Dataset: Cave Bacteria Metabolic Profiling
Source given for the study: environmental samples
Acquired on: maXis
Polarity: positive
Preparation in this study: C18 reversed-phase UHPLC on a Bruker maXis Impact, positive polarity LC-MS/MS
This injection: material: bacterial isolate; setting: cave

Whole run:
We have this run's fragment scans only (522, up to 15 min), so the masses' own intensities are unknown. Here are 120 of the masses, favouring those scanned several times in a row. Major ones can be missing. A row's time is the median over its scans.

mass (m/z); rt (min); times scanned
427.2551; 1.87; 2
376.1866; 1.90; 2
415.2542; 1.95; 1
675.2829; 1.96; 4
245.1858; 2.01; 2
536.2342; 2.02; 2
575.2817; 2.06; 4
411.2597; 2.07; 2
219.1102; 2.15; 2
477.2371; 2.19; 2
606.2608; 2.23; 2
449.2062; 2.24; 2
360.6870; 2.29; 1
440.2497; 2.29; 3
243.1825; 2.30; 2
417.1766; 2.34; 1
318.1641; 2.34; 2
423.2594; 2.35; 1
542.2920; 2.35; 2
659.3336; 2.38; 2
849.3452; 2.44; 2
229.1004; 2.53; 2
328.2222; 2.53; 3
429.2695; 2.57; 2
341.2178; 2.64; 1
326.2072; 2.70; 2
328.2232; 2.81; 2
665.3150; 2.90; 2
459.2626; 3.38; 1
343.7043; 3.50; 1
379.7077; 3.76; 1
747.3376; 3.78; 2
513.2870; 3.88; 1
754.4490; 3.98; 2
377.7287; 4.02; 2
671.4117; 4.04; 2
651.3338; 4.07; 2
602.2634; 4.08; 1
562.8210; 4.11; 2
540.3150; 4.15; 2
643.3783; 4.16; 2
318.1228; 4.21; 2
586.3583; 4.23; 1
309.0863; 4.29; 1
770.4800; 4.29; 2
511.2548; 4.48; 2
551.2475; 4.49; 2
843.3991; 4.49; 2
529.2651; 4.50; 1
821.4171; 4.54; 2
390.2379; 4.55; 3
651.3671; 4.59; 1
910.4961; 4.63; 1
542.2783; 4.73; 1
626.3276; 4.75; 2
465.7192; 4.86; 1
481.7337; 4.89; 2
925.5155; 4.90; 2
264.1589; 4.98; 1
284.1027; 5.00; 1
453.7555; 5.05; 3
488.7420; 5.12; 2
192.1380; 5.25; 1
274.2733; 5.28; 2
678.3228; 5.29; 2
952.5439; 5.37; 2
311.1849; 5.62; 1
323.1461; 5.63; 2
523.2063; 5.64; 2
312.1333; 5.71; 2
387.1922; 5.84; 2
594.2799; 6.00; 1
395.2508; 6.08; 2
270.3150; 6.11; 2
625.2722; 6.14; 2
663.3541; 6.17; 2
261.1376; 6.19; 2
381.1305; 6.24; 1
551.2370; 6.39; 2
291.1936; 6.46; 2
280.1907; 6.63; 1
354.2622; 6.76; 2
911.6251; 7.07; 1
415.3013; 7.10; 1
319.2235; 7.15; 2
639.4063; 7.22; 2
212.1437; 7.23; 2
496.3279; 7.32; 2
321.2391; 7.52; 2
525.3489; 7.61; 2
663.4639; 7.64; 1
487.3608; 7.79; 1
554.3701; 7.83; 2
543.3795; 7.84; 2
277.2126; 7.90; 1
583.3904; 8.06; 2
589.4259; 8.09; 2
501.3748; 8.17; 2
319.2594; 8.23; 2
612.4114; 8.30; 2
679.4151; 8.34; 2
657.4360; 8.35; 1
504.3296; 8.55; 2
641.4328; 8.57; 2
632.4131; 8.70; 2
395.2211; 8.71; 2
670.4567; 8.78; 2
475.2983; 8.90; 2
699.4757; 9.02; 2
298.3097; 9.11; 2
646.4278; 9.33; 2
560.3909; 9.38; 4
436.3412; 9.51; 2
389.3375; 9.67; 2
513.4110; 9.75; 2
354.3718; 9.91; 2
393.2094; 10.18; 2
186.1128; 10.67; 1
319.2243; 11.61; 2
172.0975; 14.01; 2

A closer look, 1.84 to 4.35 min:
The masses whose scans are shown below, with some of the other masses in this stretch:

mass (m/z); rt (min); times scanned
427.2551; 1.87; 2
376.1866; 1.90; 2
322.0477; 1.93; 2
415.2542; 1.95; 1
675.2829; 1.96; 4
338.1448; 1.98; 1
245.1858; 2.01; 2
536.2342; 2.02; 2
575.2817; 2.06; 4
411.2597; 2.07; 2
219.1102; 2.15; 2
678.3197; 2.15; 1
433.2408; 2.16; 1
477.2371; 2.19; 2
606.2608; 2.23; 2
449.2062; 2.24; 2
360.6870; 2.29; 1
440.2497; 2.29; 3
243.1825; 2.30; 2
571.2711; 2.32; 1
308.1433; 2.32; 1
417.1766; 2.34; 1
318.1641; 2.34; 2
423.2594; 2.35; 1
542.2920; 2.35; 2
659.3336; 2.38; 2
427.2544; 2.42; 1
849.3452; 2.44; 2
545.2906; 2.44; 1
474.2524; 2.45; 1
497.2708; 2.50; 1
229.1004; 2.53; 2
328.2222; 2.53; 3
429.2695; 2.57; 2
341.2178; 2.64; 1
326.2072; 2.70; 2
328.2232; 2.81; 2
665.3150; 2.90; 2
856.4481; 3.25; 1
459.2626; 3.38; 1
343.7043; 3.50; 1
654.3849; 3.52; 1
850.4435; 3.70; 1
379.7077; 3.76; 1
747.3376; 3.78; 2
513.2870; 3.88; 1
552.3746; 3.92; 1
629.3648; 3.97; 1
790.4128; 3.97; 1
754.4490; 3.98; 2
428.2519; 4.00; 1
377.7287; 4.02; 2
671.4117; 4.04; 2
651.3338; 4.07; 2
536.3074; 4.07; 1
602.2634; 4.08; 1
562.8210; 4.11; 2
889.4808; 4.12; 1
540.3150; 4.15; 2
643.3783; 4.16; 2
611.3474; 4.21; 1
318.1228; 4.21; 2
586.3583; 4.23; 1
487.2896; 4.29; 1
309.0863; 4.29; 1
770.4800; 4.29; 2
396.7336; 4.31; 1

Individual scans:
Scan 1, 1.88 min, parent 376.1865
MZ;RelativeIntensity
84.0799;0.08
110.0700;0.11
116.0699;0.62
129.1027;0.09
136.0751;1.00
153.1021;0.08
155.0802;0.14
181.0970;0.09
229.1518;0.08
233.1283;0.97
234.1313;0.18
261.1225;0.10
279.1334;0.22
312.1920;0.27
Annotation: [M+H]+ of C19H25N3O5; a weak lead is Pro-Tyr-Pro, O=C(NC(Cc1ccc(O)cc1)C(=O)N1CCCC1C(=O)O)C1CCCN1 or something close to it.
Annotated peaks: 84.0799: C5H10N+ | 110.0700: C5H8N3+ | 116.0699: C5H10NO2+ | 129.1027: C6H13N2O+ | 136.0751: C8H10NO+ | 153.1021: C8H13N2O+ | 155.0802: C7H11N2O2+ | 181.0970: C9H13N2O2+ | 233.1283: C13H17N2O2+ | 261.1225: C14H17N2O3+ | 279.1334: C14H19N2O4+

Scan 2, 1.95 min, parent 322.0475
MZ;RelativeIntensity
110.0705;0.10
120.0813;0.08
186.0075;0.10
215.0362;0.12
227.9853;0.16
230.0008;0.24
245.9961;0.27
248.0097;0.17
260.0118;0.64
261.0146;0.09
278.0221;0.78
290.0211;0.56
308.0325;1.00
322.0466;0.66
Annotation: Precursor loses CH4O to 290.0211. Candidate ion formulas, none certain: C13H12N3O5S+ 0.17.

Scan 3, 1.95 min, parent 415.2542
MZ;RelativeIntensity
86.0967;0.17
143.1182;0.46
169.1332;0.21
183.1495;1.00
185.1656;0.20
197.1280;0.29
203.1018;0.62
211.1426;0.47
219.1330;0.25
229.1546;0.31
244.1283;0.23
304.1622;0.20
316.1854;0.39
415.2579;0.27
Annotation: Likely formula C19H34N4O6 ([M+H]+, ion C19H35N4O6+). A better scan would help confirm this.
Chance of each structure for C19H34N4O6 [M+H]+: CC(C)CC(NC(=O)C1CCCN1C(=O)C(N)C(C)C)C(=O)NC(CO)C(=O)O (in silico) 0.06 | CCC(C)C(NC(=O)C1CCCN1C(=O)C(N)C(C)C)C(=O)NC(CO)C(=O)O (in silico) 0.04 | not listed 0.90
Annotated peaks: 86.0967: C5H12N+ | 143.1182: C7H15N2O+ | 169.1332: C9H17N2O+ | 183.1495: C10H19N2O+ | 185.1656: C10H21N2O+ | 197.1280: C10H17N2O2+ | 203.1018: C8H15N2O4+ | 219.1330: C9H19N2O4+ | 229.1546: C11H21N2O3+ | 244.1283: C10H18N3O4+ | 316.1854: C14H26N3O5+ | 415.2579: C19H35N4O6+ (precursor)

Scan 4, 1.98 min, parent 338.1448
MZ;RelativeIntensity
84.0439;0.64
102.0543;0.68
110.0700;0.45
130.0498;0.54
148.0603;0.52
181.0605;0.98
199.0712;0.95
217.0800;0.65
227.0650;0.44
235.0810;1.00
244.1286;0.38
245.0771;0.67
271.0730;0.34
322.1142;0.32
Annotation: Small ions: 102.0543 C4H8NO2+.

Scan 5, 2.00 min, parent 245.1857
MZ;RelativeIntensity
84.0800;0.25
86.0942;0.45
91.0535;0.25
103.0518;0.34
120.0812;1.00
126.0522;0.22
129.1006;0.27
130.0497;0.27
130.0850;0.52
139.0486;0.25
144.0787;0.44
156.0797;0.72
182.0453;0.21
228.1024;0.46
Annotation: Small ions: 84.0800 C5H10N+. Candidate ion formulas, none certain: C12H25N2O3+ 0.34.

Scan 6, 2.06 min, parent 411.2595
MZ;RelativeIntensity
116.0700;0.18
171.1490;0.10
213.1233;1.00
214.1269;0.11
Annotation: [M+H]+ of C20H34N4O5; probably CC(C)C(N)C(=O)NC(C(=O)N1CCCC1C(=O)N1CCCC1C(=O)O)C(C)C or a near isomer.
Annotated peaks: 116.0700: C5H10NO2+ | 171.1490: C9H19N2O+ | 213.1233: C10H17N2O3+

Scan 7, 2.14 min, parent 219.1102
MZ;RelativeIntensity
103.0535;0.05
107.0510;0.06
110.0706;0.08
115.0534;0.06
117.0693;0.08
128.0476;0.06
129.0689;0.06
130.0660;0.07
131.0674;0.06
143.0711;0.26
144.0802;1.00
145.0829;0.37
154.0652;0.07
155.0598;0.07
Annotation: Likely formula C12H14N2O2 ([M+H]+, ion C12H15N2O2+). A better scan would help confirm this.
Annotated peaks: 103.0535: C8H7+ | 107.0510: C7H7O+ | 115.0534: C9H7+ | 117.0693: C9H9+ | 129.0689: C10H9+ | 130.0660: C9H8N+ | 144.0802: C10H10N+ | 154.0652: C11H8N+ | 155.0598: C10H7N2+

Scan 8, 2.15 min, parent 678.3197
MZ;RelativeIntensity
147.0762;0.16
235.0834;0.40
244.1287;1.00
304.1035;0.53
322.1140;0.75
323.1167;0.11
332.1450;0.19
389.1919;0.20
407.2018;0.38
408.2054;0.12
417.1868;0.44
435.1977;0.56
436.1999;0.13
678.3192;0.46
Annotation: Ion formula probably C29H44N9O10+.
Annotated peaks: 147.0762: C5H11N2O3+ | 678.3192: C29H44N9O10+ (precursor)

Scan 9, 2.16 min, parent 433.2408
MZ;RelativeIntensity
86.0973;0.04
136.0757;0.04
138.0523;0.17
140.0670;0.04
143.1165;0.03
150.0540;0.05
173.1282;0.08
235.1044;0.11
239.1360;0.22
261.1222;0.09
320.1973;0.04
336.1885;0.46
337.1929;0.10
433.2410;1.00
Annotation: [M+Na]+ of C20H34N4O5; a weak lead is CC(C)C(N)C(=O)NC(C(=O)N1CCCC1C(=O)N1CCCC1C(=O)O)C(C)C or something close to it.
Chance of each structure for C20H34N4O5 [M+Na]+: CC(C)C(N)C(=O)NC(C(=O)N1CCCC1C(=O)N1CCCC1C(=O)O)C(C)C 0.23 | not listed 0.77
Annotated peaks: 86.0973: C5H12N+ | 136.0757: C8H10NO+ | 143.1165: C7H15N2O+ | 433.2410: C20H34N4NaO5+ (precursor)

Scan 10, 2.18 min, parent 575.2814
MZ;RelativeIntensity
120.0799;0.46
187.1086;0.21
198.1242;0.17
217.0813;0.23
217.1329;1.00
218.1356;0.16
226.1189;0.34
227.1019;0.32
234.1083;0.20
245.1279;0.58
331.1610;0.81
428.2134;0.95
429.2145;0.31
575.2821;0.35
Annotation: [M+H]+ of C27H38N6O8; probably NC(=O)CCC(NC(=O)C1CCCN1C(=O)C1CCCN1C(=O)C(N)Cc1ccccc1)C(=O)NC(CO)C(=O)O or a near isomer.
Annotated peaks: 120.0799: C8H10N+ | 187.1086: C8H15N2O3+ | 198.1242: C9H16N3O2+ | 217.1329: C13H17N2O+ | 226.1189: C10H16N3O3+ | 234.1083: C8H16N3O5+ | 245.1279: C14H17N2O2+ | 575.2821: C27H39N6O8+ (precursor)

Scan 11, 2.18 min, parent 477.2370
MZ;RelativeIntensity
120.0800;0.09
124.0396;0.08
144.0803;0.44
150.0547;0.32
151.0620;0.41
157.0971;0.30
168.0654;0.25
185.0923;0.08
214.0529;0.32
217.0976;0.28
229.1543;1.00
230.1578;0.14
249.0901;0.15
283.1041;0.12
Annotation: Likely formula C20H36N4O7S ([M+H]+, ion C20H37N4O7S+). A better scan would help confirm this.
Chance of each structure for C20H36N4O7S [M+H]+: CCC(C)C(NC(=O)C1CCCN1C(=O)C(CCS(C)=O)NC(=O)C(N)C(C)O)C(=O)O (in silico) 0.07 | CC(C)CC(NC(=O)C1CCCN1C(=O)C(CCS(C)=O)NC(=O)C(N)C(C)O)C(=O)O (in silico) 0.03 | not listed 0.90
Annotated peaks: 120.0800: C8H10N+ | 124.0396: C6H6NO2+ | 144.0803: C10H10N+ | 150.0547: C8H8NO2+ | 157.0971: C7H13N2O2+ | 168.0654: C8H10NO3+ | 185.0923: C8H13N2O3+ | 214.0529: C9H12NO3S+ | 217.0976: C12H13N2O2+ | 229.1543: C11H21N2O3+

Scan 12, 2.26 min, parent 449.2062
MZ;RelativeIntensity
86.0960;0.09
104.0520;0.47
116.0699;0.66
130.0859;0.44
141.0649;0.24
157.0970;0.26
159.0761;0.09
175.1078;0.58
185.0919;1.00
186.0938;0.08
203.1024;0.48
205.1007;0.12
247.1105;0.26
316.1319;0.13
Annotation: [M+H]+ of C18H32N4O7S; a weak lead is CSCCC(NC(=O)C(NC(=O)C(N)C(C)O)C(C)O)C(=O)N1CCCC1C(=O)O or something close to it.
Annotated peaks: 86.0960: C5H12N+ | 104.0520: C4H10NS+ | 116.0699: C5H10NO2+ | 130.0859: C6H12NO2+ | 141.0649: C6H9N2O2+ | 157.0970: C7H13N2O2+ | 159.0761: C6H11N2O3+ | 175.1078: C7H15N2O3+ | 185.0919: C8H13N2O3+ | 203.1024: C8H15N2O4+ | 247.1105: C10H19N2O3S+

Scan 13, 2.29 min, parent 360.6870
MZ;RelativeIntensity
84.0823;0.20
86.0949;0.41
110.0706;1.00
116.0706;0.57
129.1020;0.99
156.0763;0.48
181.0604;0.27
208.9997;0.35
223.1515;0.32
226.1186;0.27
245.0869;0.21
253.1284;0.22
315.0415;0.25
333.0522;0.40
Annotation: Small ions: 116.0706 C5H10NO2+, 86.0949 C5H12N+, 84.0823 C5H10N+.

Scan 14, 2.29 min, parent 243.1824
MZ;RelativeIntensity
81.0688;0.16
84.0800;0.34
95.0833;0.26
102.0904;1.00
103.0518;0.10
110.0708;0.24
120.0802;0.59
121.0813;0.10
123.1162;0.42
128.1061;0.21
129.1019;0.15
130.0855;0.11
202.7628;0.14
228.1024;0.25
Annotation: Small ions: 84.0800 C5H10N+. Candidate ion formulas, none certain: C11H23N4O2+ 0.08.

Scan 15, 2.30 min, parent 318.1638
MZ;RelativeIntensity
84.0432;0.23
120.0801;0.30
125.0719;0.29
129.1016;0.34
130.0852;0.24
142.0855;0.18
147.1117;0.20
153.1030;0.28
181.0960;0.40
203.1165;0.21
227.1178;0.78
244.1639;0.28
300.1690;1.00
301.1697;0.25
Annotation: Likely formula C13H23N3O6 ([M+H]+, ion C13H24N3O6+). A better scan would help confirm this.
Annotated peaks: 84.0432: C4H6NO+ | 120.0801: C8H10N+ | 125.0719: C6H9N2O+ | 129.1016: C6H13N2O+ | 130.0852: C6H12NO2+ | 142.0855: C7H12NO2+ | 147.1117: C6H15N2O2+ | 153.1030: C8H13N2O+ | 181.0960: C9H13N2O2+ | 203.1165: C12H15N2O+ | 244.1639: C11H22N3O3+

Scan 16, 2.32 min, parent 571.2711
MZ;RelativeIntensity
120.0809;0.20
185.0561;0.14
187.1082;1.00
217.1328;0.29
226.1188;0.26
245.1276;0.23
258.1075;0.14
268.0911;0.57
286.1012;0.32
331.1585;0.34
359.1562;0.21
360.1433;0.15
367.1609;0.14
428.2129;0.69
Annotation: Ion formula probably C24H39N6O10+. A better scan would help confirm this.
Annotated peaks: 120.0809: C8H10N+ | 187.1082: C8H15N2O3+ | 217.1328: C13H17N2O+ | 226.1188: C10H16N3O3+ | 245.1276: C14H17N2O2+ | 428.2129: C18H30N5O7+

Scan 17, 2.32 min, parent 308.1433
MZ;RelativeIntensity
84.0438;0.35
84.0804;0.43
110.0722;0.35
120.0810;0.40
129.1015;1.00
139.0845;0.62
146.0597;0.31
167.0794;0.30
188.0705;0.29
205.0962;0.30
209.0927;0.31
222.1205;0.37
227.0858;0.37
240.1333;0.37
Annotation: Small ions: 84.0804 C5H10N+.

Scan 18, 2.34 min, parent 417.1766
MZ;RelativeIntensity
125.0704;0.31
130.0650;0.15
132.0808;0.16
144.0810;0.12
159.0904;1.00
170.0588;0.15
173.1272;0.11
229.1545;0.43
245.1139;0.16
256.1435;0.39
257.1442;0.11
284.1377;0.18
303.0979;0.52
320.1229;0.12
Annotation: [M+H]+ of C20H24N4O6; probably O=C(O)CC(NC(=O)C(Cc1c[nH]c2ccccc12)NC(=O)C1CCCN1)C(=O)O or a near isomer.
Annotated peaks: 125.0704: C6H9N2O+ | 130.0650: C9H8N+ | 132.0808: C9H10N+ | 144.0810: C10H10N+ | 159.0904: C10H11N2+ | 173.1272: C8H17N2O2+ | 245.1139: C10H17N2O5+ | 256.1435: C15H18N3O+ | 284.1377: C16H18N3O2+ | 303.0979: C15H15N2O5+ | 320.1229: C15H18N3O5+

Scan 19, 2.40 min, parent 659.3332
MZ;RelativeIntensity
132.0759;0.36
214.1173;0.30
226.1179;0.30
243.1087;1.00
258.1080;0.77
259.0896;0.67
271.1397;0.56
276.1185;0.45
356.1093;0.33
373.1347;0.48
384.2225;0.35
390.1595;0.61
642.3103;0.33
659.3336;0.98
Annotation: Likely formula C27H46N8O11 ([M+H]+, ion C27H47N8O11+).
Chance of each structure for C27H46N8O11 [M+H]+: CCC(C)C(N)C(=O)NCC(=O)NC(C(=O)NC(CC(N)=O)C(=O)NC(CCC(N)=O)C(=O)NC(CCC(=O)O)C(=O)O)C(C)C (in silico) 0.16 | not listed 0.84
Annotated peaks: 132.0759: C4H10N3O2+ | 226.1179: C10H16N3O3+ | 642.3103: C27H44N7O11+ | 659.3336: C27H47N8O11+ (precursor)

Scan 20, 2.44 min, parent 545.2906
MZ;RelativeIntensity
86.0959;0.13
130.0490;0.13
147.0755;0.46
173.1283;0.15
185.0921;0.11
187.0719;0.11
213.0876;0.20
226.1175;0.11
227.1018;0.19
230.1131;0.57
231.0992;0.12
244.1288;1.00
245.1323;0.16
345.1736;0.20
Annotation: Small ions: 86.0959 C5H12N+.

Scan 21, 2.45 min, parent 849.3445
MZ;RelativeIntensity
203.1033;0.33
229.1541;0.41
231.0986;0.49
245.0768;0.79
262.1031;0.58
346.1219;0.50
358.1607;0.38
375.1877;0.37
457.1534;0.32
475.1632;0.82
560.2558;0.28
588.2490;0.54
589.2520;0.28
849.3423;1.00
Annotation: Ion formula probably C33H53N8O18+.

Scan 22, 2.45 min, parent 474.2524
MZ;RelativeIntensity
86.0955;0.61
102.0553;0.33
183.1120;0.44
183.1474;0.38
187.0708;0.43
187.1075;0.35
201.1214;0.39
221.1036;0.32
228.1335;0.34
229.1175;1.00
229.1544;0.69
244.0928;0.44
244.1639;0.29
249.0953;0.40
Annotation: Small ions: 102.0553 C4H8NO2+, 86.0955 C5H12N+.

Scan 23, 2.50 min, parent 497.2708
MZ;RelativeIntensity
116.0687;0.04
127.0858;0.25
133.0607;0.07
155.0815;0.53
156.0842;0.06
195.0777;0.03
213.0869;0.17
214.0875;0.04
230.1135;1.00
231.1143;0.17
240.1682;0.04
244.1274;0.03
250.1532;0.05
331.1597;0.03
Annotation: [M+H]+ of C22H36N6O7; a weak lead is CCC(C)C(NC(=O)C1CCCN1C(=O)CN)C(=O)N1CCCC1C(=O)NC(CC(N)=O)C(=O)O or something close to it.
Annotated peaks: 127.0858: C6H11N2O+ | 133.0607: C4H9N2O3+ | 155.0815: C7H11N2O2+ | 230.1135: C9H16N3O4+

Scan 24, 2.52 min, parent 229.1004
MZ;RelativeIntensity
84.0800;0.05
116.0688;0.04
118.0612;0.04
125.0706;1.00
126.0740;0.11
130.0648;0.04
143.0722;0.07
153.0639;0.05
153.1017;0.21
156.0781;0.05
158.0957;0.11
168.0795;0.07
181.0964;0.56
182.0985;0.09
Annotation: [M+H]+ of C10H16N2O2S; a weak lead is cyclo(methionylpropyl), CSCCC1NC(=O)C2CCCN2C1=O or something close to it.
Annotated peaks: 84.0800: C5H10N+ | 116.0688: C5H10NO2+ | 125.0706: C6H9N2O+ | 130.0648: C9H8N+ | 153.1017: C8H13N2O+ | 181.0964: C9H13N2O2+

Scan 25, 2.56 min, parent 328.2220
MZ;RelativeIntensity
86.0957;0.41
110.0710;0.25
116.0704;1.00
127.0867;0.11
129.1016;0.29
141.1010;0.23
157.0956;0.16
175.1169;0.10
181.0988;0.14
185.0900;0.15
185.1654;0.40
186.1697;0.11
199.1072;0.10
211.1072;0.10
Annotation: Ion formula probably C16H30N3O4+.
Chance of each structure for C16H29N3O4 [M+H]+: Leu-Val-Pro, CC(C)CC(N)C(=O)NC(C(=O)N1CCCC1C(=O)O)C(C)C 0.14 | Ile-Val-Pro, CCC(C)C(N)C(=O)NC(C(=O)N1CCCC1C(=O)O)C(C)C 0.11 | Val-Ile-Pro, CCC(C)C(NC(=O)C(N)C(C)C)C(=O)N1CCCC1C(=O)O 0.09 | Val-Leu-Pro, CC(C)CC(NC(=O)C(N)C(C)C)C(=O)N1CCCC1C(=O)O 0.09 | not listed 0.57
Annotated peaks: 86.0957: C5H12N+ | 110.0710: C5H8N3+ | 116.0704: C5H10NO2+ | 127.0867: C6H11N2O+ | 129.1016: C6H13N2O+ | 141.1010: C7H13N2O+ | 157.0956: C7H13N2O2+ | 181.0988: C9H13N2O2+ | 185.1654: C10H21N2O+ | 199.1072: C9H15N2O3+ | 211.1072: C10H15N2O3+

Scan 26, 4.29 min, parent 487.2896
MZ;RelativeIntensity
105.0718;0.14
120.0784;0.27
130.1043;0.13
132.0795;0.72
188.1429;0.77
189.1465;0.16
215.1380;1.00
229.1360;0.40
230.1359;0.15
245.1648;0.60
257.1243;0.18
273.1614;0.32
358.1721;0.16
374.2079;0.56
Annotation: Likely formula C26H38N4O5 ([M+H]+, ion C26H39N4O5+).
Annotated peaks: 105.0718: C8H9+ | 132.0795: C9H10N+ | 188.1429: C13H18N+ | 215.1380: C10H19N2O3+ | 229.1360: C14H17N2O+ | 245.1648: C15H21N2O+ | 257.1243: C10H17N4O4+ | 273.1614: C16H21N2O2+ | 358.1721: C19H24N3O4+

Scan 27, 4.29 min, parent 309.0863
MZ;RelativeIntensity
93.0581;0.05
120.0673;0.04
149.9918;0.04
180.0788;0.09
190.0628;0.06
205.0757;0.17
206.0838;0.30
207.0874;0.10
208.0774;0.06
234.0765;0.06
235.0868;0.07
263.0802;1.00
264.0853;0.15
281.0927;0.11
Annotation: [M+H]+ of C17H12N2O4, probably Flazin, O=C(O)c1cc2c([nH]c3ccccc32)c(-c2ccc(CO)o2)n1.
Chance of each structure for C17H12N2O4 [M+H]+: Flazin, O=C(O)c1cc2c([nH]c3ccccc32)c(-c2ccc(CO)o2)n1 0.78 | not listed 0.22
Annotated peaks: 180.0788: C13H10N+ | 205.0757: C14H9N2+ | 208.0774: C14H10NO+ | 235.0868: C15H11N2O+ | 263.0802: C16H11N2O2+ | 281.0927: C16H13N2O3+

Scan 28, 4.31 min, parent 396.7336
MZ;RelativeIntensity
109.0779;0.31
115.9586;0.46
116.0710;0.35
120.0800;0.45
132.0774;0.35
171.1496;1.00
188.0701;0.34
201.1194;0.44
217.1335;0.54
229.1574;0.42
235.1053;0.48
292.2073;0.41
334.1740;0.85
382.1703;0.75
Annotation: Small ions: 116.0710 C5H10NO2+, 109.0779 C6H9N2+.

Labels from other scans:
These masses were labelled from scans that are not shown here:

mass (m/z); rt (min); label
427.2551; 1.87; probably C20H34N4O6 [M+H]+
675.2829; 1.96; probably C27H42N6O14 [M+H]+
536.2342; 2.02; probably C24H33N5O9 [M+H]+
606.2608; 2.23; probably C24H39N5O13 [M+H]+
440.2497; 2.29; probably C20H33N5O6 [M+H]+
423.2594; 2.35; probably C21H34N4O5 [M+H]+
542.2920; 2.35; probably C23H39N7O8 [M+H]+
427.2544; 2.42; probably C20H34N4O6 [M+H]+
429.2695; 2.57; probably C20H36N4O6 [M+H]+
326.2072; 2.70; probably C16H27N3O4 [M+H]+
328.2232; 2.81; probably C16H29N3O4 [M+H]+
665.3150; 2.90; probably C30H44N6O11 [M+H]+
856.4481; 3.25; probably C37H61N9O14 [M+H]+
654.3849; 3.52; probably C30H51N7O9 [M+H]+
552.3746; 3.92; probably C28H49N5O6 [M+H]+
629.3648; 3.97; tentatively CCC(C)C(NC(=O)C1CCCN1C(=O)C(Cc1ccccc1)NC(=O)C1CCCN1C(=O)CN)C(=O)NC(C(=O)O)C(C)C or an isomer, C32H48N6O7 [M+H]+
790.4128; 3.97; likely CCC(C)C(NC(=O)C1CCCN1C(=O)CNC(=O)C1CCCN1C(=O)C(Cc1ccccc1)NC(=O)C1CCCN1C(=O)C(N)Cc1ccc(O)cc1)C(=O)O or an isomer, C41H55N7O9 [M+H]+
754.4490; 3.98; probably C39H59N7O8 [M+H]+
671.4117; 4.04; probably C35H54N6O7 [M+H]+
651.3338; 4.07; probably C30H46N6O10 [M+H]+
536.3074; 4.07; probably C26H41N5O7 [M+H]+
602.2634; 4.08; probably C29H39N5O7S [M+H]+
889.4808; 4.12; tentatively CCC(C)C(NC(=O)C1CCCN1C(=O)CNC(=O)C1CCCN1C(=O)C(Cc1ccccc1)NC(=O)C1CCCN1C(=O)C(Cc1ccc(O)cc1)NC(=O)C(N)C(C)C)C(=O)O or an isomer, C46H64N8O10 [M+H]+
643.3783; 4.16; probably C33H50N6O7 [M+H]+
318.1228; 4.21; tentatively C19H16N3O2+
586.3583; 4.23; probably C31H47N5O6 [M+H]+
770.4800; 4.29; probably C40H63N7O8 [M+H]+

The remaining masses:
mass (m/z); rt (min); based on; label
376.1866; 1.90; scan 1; tentatively Pro-Tyr-Pro or an isomer, C19H25N3O5 [M+H]+
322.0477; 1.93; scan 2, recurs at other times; unlabelled (perhaps background, or a peak's tail)
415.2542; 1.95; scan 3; probably C19H34N4O6 [M+H]+
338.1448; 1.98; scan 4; unlabelled
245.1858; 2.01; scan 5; unlabelled
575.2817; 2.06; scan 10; likely NC(=O)CCC(NC(=O)C1CCCN1C(=O)C1CCCN1C(=O)C(N)Cc1ccccc1)C(=O)NC(CO)C(=O)O or an isomer, C27H38N6O8 [M+H]+
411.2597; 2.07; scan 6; likely CC(C)C(N)C(=O)NC(C(=O)N1CCCC1C(=O)N1CCCC1C(=O)O)C(C)C or an isomer, C20H34N4O5 [M+H]+
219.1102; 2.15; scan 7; probably C12H14N2O2 [M+H]+
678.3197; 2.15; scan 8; tentatively C29H44N9O10+
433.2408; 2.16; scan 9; tentatively CC(C)C(N)C(=O)NC(C(=O)N1CCCC1C(=O)N1CCCC1C(=O)O)C(C)C or an isomer, C20H34N4O5 [M+Na]+
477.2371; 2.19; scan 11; probably C20H36N4O7S [M+H]+
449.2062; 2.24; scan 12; tentatively CSCCC(NC(=O)C(NC(=O)C(N)C(C)O)C(C)O)C(=O)N1CCCC1C(=O)O or an isomer, C18H32N4O7S [M+H]+
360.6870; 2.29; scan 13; unlabelled
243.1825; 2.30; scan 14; unlabelled
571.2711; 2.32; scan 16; tentatively C24H39N6O10+
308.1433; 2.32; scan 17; unlabelled
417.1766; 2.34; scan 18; likely O=C(O)CC(NC(=O)C(Cc1c[nH]c2ccccc12)NC(=O)C1CCCN1)C(=O)O or an isomer, C20H24N4O6 [M+H]+
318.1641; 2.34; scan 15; probably C13H23N3O6 [M+H]+
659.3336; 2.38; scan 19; probably C27H46N8O11 [M+H]+
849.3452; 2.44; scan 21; tentatively C33H53N8O18+
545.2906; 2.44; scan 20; unlabelled
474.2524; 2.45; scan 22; unlabelled
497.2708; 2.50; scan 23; tentatively CCC(C)C(NC(=O)C1CCCN1C(=O)CN)C(=O)N1CCCC1C(=O)NC(CC(N)=O)C(=O)O or an isomer, C22H36N6O7 [M+H]+
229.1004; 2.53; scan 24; tentatively cyclo(methionylpropyl) or an isomer, C10H16N2O2S [M+H]+
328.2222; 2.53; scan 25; tentatively C16H30N3O4+
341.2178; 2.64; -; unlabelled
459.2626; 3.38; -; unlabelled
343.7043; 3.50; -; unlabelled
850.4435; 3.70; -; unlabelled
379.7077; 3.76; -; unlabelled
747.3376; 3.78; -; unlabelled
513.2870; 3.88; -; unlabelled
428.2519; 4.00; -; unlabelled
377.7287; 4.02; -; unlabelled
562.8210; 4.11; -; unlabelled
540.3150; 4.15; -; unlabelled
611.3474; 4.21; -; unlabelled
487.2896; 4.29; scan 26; probably C26H38N4O5 [M+H]+
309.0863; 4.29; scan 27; likely Flazin, C17H12N2O4 [M+H]+
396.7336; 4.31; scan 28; unlabelled